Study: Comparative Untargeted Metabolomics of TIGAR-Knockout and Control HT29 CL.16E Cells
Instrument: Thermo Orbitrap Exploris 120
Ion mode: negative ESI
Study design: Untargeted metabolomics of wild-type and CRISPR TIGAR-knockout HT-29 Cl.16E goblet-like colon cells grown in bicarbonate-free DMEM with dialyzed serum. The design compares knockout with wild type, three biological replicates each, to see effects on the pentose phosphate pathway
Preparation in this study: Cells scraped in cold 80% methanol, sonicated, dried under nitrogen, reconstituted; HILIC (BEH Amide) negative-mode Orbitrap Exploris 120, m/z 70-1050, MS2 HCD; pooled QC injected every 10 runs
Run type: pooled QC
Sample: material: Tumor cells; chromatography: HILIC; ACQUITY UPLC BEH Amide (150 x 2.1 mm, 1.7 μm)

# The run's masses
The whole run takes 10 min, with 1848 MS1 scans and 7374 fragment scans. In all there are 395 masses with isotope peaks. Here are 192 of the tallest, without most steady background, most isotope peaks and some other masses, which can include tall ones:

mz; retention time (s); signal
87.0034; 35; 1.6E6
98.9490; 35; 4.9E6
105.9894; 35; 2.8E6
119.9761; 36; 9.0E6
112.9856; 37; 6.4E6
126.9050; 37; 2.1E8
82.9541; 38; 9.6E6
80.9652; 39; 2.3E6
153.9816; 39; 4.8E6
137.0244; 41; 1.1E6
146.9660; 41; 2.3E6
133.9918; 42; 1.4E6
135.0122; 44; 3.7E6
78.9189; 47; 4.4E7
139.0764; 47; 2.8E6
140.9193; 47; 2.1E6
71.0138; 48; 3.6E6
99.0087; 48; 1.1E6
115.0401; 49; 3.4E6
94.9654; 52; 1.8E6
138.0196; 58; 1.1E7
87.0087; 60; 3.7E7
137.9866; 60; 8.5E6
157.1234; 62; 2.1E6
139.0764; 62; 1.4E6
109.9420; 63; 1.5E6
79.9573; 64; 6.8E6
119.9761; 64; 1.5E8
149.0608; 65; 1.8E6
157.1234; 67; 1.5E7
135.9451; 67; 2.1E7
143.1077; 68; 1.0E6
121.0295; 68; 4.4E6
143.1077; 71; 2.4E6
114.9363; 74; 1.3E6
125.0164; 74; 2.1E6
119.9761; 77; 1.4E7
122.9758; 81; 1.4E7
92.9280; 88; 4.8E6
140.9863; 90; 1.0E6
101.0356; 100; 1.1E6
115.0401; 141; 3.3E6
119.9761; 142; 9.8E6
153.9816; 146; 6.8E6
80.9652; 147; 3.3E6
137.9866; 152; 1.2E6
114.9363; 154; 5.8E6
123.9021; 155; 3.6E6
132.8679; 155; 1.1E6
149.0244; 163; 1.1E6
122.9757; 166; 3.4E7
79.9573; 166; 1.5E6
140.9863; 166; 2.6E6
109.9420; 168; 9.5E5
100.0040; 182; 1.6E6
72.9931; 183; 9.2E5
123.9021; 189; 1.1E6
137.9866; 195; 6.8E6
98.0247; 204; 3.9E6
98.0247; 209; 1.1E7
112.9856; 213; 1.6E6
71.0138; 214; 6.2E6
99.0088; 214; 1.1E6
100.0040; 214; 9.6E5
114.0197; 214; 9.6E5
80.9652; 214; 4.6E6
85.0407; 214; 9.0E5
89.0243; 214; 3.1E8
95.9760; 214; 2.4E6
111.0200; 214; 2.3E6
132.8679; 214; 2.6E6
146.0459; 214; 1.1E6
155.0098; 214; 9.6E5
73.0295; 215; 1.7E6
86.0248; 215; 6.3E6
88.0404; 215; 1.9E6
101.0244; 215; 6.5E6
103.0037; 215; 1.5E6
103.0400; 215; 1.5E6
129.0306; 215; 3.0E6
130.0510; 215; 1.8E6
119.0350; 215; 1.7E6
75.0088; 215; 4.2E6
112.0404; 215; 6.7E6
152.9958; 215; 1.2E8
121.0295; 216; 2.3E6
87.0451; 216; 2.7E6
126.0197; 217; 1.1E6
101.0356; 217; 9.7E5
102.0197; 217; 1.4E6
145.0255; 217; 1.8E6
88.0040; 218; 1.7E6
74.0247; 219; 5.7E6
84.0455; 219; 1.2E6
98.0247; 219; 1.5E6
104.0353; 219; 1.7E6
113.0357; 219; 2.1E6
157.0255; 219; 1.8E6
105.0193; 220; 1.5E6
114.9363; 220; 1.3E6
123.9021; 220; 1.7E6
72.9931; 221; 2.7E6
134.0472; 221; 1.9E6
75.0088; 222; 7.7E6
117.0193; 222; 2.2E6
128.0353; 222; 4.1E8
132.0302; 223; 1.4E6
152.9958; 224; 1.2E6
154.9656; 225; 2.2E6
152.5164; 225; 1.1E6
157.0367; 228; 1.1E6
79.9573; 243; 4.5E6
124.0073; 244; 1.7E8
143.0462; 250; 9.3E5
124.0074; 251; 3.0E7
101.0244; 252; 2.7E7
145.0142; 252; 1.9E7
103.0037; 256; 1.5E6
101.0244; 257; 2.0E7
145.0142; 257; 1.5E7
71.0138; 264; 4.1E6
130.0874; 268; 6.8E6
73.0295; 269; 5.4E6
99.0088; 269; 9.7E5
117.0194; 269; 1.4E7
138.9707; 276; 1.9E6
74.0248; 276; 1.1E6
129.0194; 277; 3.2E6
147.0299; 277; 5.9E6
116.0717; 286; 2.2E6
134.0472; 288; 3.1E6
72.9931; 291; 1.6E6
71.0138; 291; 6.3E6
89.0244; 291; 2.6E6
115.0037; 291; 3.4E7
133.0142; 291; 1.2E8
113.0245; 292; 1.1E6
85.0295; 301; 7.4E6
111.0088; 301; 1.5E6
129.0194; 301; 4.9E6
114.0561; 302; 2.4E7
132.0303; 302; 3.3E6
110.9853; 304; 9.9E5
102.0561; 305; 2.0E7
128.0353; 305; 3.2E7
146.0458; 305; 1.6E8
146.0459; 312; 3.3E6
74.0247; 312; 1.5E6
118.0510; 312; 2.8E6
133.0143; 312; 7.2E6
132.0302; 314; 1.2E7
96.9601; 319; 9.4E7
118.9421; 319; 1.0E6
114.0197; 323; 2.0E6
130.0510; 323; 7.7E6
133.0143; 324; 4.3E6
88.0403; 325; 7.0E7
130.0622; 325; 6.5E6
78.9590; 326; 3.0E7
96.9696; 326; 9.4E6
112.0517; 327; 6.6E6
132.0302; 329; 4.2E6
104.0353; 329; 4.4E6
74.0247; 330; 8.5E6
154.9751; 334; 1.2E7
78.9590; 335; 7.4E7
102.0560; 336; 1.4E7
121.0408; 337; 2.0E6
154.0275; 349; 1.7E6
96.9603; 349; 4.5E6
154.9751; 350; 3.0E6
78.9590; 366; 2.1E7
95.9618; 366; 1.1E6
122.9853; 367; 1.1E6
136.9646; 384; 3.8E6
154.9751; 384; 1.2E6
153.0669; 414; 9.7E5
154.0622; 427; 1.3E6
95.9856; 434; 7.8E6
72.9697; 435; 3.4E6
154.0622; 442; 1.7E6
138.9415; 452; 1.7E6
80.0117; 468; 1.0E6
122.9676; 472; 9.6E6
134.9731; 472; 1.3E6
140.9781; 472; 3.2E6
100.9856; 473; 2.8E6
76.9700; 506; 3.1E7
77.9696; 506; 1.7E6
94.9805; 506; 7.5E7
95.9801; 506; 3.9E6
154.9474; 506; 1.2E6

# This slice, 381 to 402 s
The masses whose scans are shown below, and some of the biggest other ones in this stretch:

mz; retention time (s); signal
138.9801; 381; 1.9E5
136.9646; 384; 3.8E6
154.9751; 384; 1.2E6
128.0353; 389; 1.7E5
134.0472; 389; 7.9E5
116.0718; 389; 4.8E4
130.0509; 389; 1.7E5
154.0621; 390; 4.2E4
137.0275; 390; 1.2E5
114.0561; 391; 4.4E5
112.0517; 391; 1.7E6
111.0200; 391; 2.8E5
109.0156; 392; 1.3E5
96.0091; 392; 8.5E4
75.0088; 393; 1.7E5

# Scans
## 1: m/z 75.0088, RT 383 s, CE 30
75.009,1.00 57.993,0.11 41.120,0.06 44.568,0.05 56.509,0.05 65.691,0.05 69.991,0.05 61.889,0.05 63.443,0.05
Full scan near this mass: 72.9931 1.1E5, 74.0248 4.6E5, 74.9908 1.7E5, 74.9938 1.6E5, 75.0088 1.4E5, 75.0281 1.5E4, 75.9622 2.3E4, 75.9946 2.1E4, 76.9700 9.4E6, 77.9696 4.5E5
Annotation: Best ion formula, uncertain: C2H3O3-. The spectrum may be mixed.

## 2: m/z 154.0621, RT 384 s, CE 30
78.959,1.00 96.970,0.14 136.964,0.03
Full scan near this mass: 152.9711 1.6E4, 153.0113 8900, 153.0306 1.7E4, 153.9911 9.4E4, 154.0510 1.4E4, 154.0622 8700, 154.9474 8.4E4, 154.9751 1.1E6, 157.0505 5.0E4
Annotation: Best ion formula, uncertain: C6H8N3O2-. Much of the strong signal is not assigned to this ion. The spectrum may be mixed.

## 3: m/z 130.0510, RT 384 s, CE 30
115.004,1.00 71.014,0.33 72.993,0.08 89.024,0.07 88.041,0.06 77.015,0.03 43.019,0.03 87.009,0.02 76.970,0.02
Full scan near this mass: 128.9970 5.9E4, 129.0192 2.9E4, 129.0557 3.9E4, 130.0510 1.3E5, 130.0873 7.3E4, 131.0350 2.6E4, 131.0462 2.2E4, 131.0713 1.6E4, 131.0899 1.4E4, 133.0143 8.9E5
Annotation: Ion formula C5H8NO3-; adduct and structure open. Much of the strong signal is not assigned to this ion.

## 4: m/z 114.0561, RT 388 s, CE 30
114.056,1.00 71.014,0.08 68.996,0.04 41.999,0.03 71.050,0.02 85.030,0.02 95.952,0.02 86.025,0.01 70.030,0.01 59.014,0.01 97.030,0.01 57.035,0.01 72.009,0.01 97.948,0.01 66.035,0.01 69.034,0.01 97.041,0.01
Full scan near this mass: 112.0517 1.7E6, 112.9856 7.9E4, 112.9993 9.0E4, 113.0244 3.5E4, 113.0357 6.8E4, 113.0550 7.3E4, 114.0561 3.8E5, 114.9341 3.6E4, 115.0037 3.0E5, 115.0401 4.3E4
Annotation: Ion formula C5H8NO2-; adduct and structure open. Confidence 1.00.
Assigned peaks: 41.999: CNO- loss of C4H8O; 57.035: C3H5O- loss of C2H3NO; 59.014: C2H3O2- loss of C3H5N; 66.035: C4H4N- loss of CH4O2; 69.034: C4H5O- loss of CH3NO; 70.030: C3H4NO- loss of C2H4O; 71.014: C3H3O2- loss of C2H5N; 71.050: C4H7O- loss of HNCO; 72.009: C2H2NO2- loss of C3H6; 85.030: C4H5O2- loss of CH3N; 86.025: C3H4NO2- loss of C2H4; 97.030: C5H5O2- loss of NH3; 114.056: C5H8NO2- (precursor)

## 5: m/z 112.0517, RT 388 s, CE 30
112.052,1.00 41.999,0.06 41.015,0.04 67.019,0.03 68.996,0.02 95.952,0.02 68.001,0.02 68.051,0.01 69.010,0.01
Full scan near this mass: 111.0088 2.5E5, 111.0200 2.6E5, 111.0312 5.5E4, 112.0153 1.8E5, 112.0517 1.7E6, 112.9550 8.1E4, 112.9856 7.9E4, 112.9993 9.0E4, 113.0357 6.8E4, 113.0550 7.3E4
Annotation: Ion C4H6N3O-, likely [M-H]- of C4H7N3O; structure open. Confidence 1.00.
Possible structures for C4H7N3O [M-H]- (probability): 0.14 Creatinine, CN1CC(=O)NC1=N; 0.04 2-amino-N-cyanopropanamide, CC(N)C(=O)NC#N; 0.04 3-cyano-1,1-dimethylurea, CN(C)C(=O)NC#N; 0.78 other
Assigned peaks: 41.999: CNO- loss of C3H6N2; 68.001: C2N2O-•; 69.010: C2HN2O- loss of C2H5N; 112.052: C4H6N3O- (precursor)

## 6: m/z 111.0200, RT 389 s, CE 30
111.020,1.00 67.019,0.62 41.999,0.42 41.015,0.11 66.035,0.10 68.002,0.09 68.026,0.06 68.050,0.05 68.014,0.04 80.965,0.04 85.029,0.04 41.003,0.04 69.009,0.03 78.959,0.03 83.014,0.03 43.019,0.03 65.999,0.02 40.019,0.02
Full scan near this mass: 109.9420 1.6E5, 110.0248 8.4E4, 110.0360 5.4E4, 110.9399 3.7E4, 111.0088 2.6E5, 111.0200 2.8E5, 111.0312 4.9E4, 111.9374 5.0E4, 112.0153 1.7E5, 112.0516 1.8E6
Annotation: Ion C4H3N2O2-, likely [M-H]- of C4H4N2O2; structure open. The spectrum may be mixed.

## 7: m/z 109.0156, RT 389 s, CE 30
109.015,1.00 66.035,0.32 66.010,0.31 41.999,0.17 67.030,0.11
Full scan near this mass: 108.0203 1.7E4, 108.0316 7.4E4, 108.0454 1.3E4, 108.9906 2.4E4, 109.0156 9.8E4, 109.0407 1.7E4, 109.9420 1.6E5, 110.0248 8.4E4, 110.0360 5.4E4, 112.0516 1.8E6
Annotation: Ion formula C3HN4O-; adduct and structure open. Confidence 0.99.
Assigned peaks: 41.999: CNO- loss of C2HN3; 109.015: C3HN4O- (precursor)

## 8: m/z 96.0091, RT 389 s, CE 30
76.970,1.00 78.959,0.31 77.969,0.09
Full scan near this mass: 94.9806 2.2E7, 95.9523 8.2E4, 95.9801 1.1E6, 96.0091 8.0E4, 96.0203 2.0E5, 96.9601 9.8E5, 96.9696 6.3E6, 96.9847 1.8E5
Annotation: Best ion formula, uncertain: C4H2NO2-. Much of the strong signal is not assigned to this ion. The spectrum may be mixed.

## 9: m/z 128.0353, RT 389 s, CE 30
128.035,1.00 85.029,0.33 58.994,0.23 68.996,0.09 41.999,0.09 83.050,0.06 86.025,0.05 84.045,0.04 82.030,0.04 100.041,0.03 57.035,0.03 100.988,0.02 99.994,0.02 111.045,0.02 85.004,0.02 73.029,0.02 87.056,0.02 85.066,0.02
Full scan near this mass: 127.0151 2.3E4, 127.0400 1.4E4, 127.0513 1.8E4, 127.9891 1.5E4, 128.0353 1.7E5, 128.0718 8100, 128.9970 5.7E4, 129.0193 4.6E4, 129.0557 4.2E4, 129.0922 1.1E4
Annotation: Ion formula C5H6NO3-; adduct and structure open. Confidence 0.99.
Assigned peaks: 41.999: CNO- loss of C4H6O2; 57.035: C3H5O- loss of C2HNO2; 73.029: C3H5O2- loss of C2HNO; 82.030: C4H4NO- loss of CH2O2; 84.045: C4H6NO- loss of CO2; 85.029: C4H5O2- loss of HNCO; 86.025: C3H4NO2- loss of C2H2O; 100.041: C4H6NO2- loss of CO; 128.035: C5H6NO3- (precursor)

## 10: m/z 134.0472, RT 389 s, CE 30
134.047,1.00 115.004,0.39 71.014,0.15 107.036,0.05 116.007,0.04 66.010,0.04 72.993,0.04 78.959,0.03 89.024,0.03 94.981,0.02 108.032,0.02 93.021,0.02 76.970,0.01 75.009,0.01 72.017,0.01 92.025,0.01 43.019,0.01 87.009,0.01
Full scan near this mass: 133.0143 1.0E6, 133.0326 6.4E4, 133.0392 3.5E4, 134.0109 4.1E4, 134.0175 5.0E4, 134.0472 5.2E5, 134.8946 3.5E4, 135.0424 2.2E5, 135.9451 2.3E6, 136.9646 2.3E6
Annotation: Ion formula C5H4N5-; adduct and structure open.

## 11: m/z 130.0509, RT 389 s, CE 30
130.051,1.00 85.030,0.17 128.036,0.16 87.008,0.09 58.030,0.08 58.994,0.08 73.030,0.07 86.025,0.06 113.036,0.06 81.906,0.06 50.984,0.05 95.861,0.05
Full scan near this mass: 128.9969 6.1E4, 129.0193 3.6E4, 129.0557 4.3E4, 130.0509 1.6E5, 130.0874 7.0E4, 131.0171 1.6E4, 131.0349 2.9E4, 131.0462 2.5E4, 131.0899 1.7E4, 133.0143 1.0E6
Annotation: Ion formula C5H8NO3-; adduct and structure open. Confidence 0.99.
Assigned peaks: 58.030: C2H4NO- loss of C3H4O2; 73.030: C3H5O2- loss of C2H3NO; 85.030: C4H5O2- loss of CH3NO; 86.025: C3H4NO2- loss of C2H4O; 87.008: C3H3O3- loss of C2H5N; 130.051: C5H8NO3- (precursor)

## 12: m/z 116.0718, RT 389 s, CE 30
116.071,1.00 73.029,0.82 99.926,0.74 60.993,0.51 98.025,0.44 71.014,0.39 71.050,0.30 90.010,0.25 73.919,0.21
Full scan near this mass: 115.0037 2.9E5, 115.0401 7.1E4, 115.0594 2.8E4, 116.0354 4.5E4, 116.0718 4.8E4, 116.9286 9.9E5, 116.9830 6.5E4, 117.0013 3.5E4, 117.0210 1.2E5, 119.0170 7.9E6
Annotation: Ion C5H10NO2-, likely [M-H]- of C5H11NO2; structure open. The spectrum may be mixed.

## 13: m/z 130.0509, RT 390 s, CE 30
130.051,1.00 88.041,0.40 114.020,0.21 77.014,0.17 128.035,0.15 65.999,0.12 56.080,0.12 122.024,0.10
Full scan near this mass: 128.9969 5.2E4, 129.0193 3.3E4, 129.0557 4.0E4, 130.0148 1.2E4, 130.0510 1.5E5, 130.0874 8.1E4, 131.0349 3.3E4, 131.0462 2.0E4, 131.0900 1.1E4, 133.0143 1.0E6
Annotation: Best ion formula, uncertain: C5H8NO3-. Confidence 0.86.
Assigned peaks: 65.999: C3NO-; 88.041: C3H6NO2- loss of C2H2O; 114.020: C4H4NO3- loss of CH4; 130.051: C5H8NO3- (precursor)

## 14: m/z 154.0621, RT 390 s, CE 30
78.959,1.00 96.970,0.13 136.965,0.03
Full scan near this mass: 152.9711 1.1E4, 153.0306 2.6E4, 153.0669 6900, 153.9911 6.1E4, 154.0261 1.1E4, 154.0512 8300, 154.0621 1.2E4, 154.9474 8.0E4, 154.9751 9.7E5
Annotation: Best ion formula, uncertain: C6H8N3O2-. Much of the strong signal is not assigned to this ion. The spectrum may be mixed.

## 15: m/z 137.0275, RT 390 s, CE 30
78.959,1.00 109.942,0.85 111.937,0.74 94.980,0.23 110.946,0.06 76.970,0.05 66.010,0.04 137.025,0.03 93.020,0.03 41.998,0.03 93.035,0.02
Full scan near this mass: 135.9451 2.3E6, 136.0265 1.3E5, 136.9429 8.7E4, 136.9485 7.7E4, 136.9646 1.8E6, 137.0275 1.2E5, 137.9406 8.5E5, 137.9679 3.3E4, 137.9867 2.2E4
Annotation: Reads as inorganic or metal-containing ion. Confidence 0.80. The spectrum may be mixed.

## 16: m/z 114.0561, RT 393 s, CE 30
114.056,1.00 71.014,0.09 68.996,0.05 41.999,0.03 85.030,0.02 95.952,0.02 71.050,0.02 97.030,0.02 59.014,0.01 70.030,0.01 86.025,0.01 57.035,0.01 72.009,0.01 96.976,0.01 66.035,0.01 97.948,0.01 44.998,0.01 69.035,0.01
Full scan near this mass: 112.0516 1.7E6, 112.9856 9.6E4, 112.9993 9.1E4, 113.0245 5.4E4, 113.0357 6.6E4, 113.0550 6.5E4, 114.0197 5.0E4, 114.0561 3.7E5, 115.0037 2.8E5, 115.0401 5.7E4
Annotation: Ion formula C5H8NO2-; adduct and structure open. Confidence 1.00.
Assigned peaks: 41.999: CNO- loss of C4H8O; 44.998: CHO2- loss of C4H7N; 57.035: C3H5O- loss of C2H3NO; 59.014: C2H3O2- loss of C3H5N; 66.035: C4H4N- loss of CH4O2; 69.035: C4H5O- loss of CH3NO; 70.030: C3H4NO- loss of C2H4O; 71.014: C3H3O2- loss of C2H5N; 71.050: C4H7O- loss of HNCO; 72.009: C2H2NO2- loss of C3H6; 85.030: C4H5O2- loss of CH3N; 86.025: C3H4NO2- loss of C2H4; 97.030: C5H5O2- loss of NH3; 114.056: C5H8NO2- (precursor)

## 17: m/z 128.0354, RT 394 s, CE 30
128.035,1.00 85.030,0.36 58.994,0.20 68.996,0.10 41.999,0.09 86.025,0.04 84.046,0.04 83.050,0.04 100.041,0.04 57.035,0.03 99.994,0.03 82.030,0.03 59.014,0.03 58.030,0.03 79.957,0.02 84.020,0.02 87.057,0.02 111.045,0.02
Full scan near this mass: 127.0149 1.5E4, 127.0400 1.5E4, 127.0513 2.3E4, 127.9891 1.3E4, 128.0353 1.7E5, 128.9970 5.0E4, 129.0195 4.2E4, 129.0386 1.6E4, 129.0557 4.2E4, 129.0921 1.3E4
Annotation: Ion formula C5H6NO3-; adduct and structure open. Confidence 0.99.
Assigned peaks: 41.999: CNO- loss of C4H6O2; 57.035: C3H5O- loss of C2HNO2; 58.030: C2H4NO- loss of C3H2O2; 59.014: C2H3O2- loss of C3H3NO; 82.030: C4H4NO- loss of CH2O2; 84.046: C4H6NO- loss of CO2; 85.030: C4H5O2- loss of HNCO; 86.025: C3H4NO2- loss of C2H2O; 100.041: C4H6NO2- loss of CO; 128.035: C5H6NO3- (precursor)

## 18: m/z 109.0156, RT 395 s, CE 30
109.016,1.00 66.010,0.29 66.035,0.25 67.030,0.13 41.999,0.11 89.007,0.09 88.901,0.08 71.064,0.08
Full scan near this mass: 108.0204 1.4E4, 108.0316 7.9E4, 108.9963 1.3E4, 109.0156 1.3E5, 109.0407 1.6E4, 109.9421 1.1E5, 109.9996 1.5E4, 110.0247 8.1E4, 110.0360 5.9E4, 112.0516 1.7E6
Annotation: Ion C3HN4O-, likely [M-H]- of C3H2N4O; structure open.

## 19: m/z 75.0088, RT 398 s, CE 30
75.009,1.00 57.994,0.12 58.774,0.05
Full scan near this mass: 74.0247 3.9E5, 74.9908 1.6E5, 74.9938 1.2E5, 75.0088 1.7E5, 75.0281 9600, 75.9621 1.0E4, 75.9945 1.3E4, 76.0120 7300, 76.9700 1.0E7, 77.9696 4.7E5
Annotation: Best ion formula, uncertain: C2H3O3-. A better scan would help confirm this. The spectrum may be mixed.

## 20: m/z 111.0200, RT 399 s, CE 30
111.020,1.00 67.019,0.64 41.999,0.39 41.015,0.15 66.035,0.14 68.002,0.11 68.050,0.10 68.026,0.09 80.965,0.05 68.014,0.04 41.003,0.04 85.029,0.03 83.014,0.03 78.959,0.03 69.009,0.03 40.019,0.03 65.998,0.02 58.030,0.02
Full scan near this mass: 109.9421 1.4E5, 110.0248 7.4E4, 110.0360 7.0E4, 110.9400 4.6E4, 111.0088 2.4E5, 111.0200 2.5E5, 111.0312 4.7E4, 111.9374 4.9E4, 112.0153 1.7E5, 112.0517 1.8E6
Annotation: Ion C4H3N2O2-, likely [M-H]- of C4H4N2O2; structure open. The spectrum may be mixed.

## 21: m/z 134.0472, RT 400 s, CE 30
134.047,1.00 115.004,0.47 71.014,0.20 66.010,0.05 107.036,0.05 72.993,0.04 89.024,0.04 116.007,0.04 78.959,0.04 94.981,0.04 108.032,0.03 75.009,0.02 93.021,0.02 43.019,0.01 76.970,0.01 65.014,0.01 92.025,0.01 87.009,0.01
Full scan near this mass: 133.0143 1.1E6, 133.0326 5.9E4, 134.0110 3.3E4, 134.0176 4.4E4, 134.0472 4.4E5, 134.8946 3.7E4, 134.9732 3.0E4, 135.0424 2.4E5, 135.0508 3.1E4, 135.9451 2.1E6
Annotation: Ion formula C5H4N5-; adduct and structure open.

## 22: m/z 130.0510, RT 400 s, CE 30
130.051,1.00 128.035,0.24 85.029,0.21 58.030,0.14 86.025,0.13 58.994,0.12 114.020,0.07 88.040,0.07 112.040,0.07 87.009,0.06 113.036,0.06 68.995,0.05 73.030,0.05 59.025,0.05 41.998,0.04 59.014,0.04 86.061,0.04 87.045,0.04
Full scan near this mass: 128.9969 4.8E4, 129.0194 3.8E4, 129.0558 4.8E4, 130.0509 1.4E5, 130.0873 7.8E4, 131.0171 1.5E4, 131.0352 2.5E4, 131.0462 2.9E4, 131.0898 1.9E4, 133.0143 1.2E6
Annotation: Ion formula C5H8NO3-; adduct and structure open. Confidence 1.00.
Assigned peaks: 41.998: CNO- loss of C4H8O2; 58.030: C2H4NO- loss of C3H4O2; 59.014: C2H3O2- loss of C3H5NO; 73.030: C3H5O2- loss of C2H3NO; 85.029: C4H5O2- loss of CH3NO; 86.025: C3H4NO2- loss of C2H4O; 86.061: C4H8NO- loss of CO2; 87.009: C3H3O3- loss of C2H5N; 87.045: C4H7O2- loss of HNCO; 88.040: C3H6NO2- loss of C2H2O; 112.040: C5H6NO2- loss of H2O; 114.020: C4H4NO3- loss of CH4; 130.051: C5H8NO3- (precursor)

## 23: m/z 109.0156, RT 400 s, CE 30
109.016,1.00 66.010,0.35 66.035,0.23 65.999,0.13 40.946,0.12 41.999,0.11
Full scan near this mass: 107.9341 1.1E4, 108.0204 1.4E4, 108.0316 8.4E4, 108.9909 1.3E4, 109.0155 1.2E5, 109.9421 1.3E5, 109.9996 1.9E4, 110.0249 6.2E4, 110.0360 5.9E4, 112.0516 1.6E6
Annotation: Ion formula C3HN4O-; adduct and structure open.

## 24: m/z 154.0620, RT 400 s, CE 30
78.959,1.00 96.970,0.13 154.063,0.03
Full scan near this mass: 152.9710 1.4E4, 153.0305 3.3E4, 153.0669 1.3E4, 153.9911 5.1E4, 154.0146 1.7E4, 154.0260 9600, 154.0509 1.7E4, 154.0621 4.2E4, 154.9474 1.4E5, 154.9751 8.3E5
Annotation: Ion formula C6H8N3O2-; adduct and structure open. A better scan would help confirm this. Much of the strong signal is not assigned to this ion. The spectrum may be mixed.

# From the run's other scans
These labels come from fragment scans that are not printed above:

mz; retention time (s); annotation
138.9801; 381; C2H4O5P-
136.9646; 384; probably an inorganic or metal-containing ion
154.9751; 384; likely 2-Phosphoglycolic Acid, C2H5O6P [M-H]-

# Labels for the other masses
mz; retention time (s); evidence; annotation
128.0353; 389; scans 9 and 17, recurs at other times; C5H6NO3- (perhaps background, or a peak's tail)
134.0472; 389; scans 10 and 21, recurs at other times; probably C5H4N5- (perhaps background, or a peak's tail)
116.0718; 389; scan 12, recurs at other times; probably C5H11NO2 [M-H]- (the spectrum may be mixed) (perhaps background, or a peak's tail)
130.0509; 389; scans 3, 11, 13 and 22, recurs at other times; probably C5H8NO3- (the spectrum may be mixed) (perhaps background, or a peak's tail)
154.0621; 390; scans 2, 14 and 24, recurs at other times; tentatively C6H8N3O2- (the spectrum may be mixed) (perhaps background, or a peak's tail)
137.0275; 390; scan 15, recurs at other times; probably an inorganic or metal-containing ion (perhaps background, or a peak's tail)
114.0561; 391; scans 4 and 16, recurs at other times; C5H8NO2- (perhaps background, or a peak's tail)
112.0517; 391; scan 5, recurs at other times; probably C4H7N3O [M-H]- (perhaps background, or a peak's tail)
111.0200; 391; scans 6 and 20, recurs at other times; probably C4H4N2O2 [M-H]- (the spectrum may be mixed) (perhaps background, or a peak's tail)
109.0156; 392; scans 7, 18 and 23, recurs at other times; probably C3H2N4O [M-H]- (perhaps background, or a peak's tail)
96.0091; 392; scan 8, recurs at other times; tentatively C4H2NO2- (the spectrum may be mixed) (perhaps background, or a peak's tail)
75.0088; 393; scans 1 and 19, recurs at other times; tentatively C2H3O3- (the spectrum may be mixed) (perhaps background, or a peak's tail)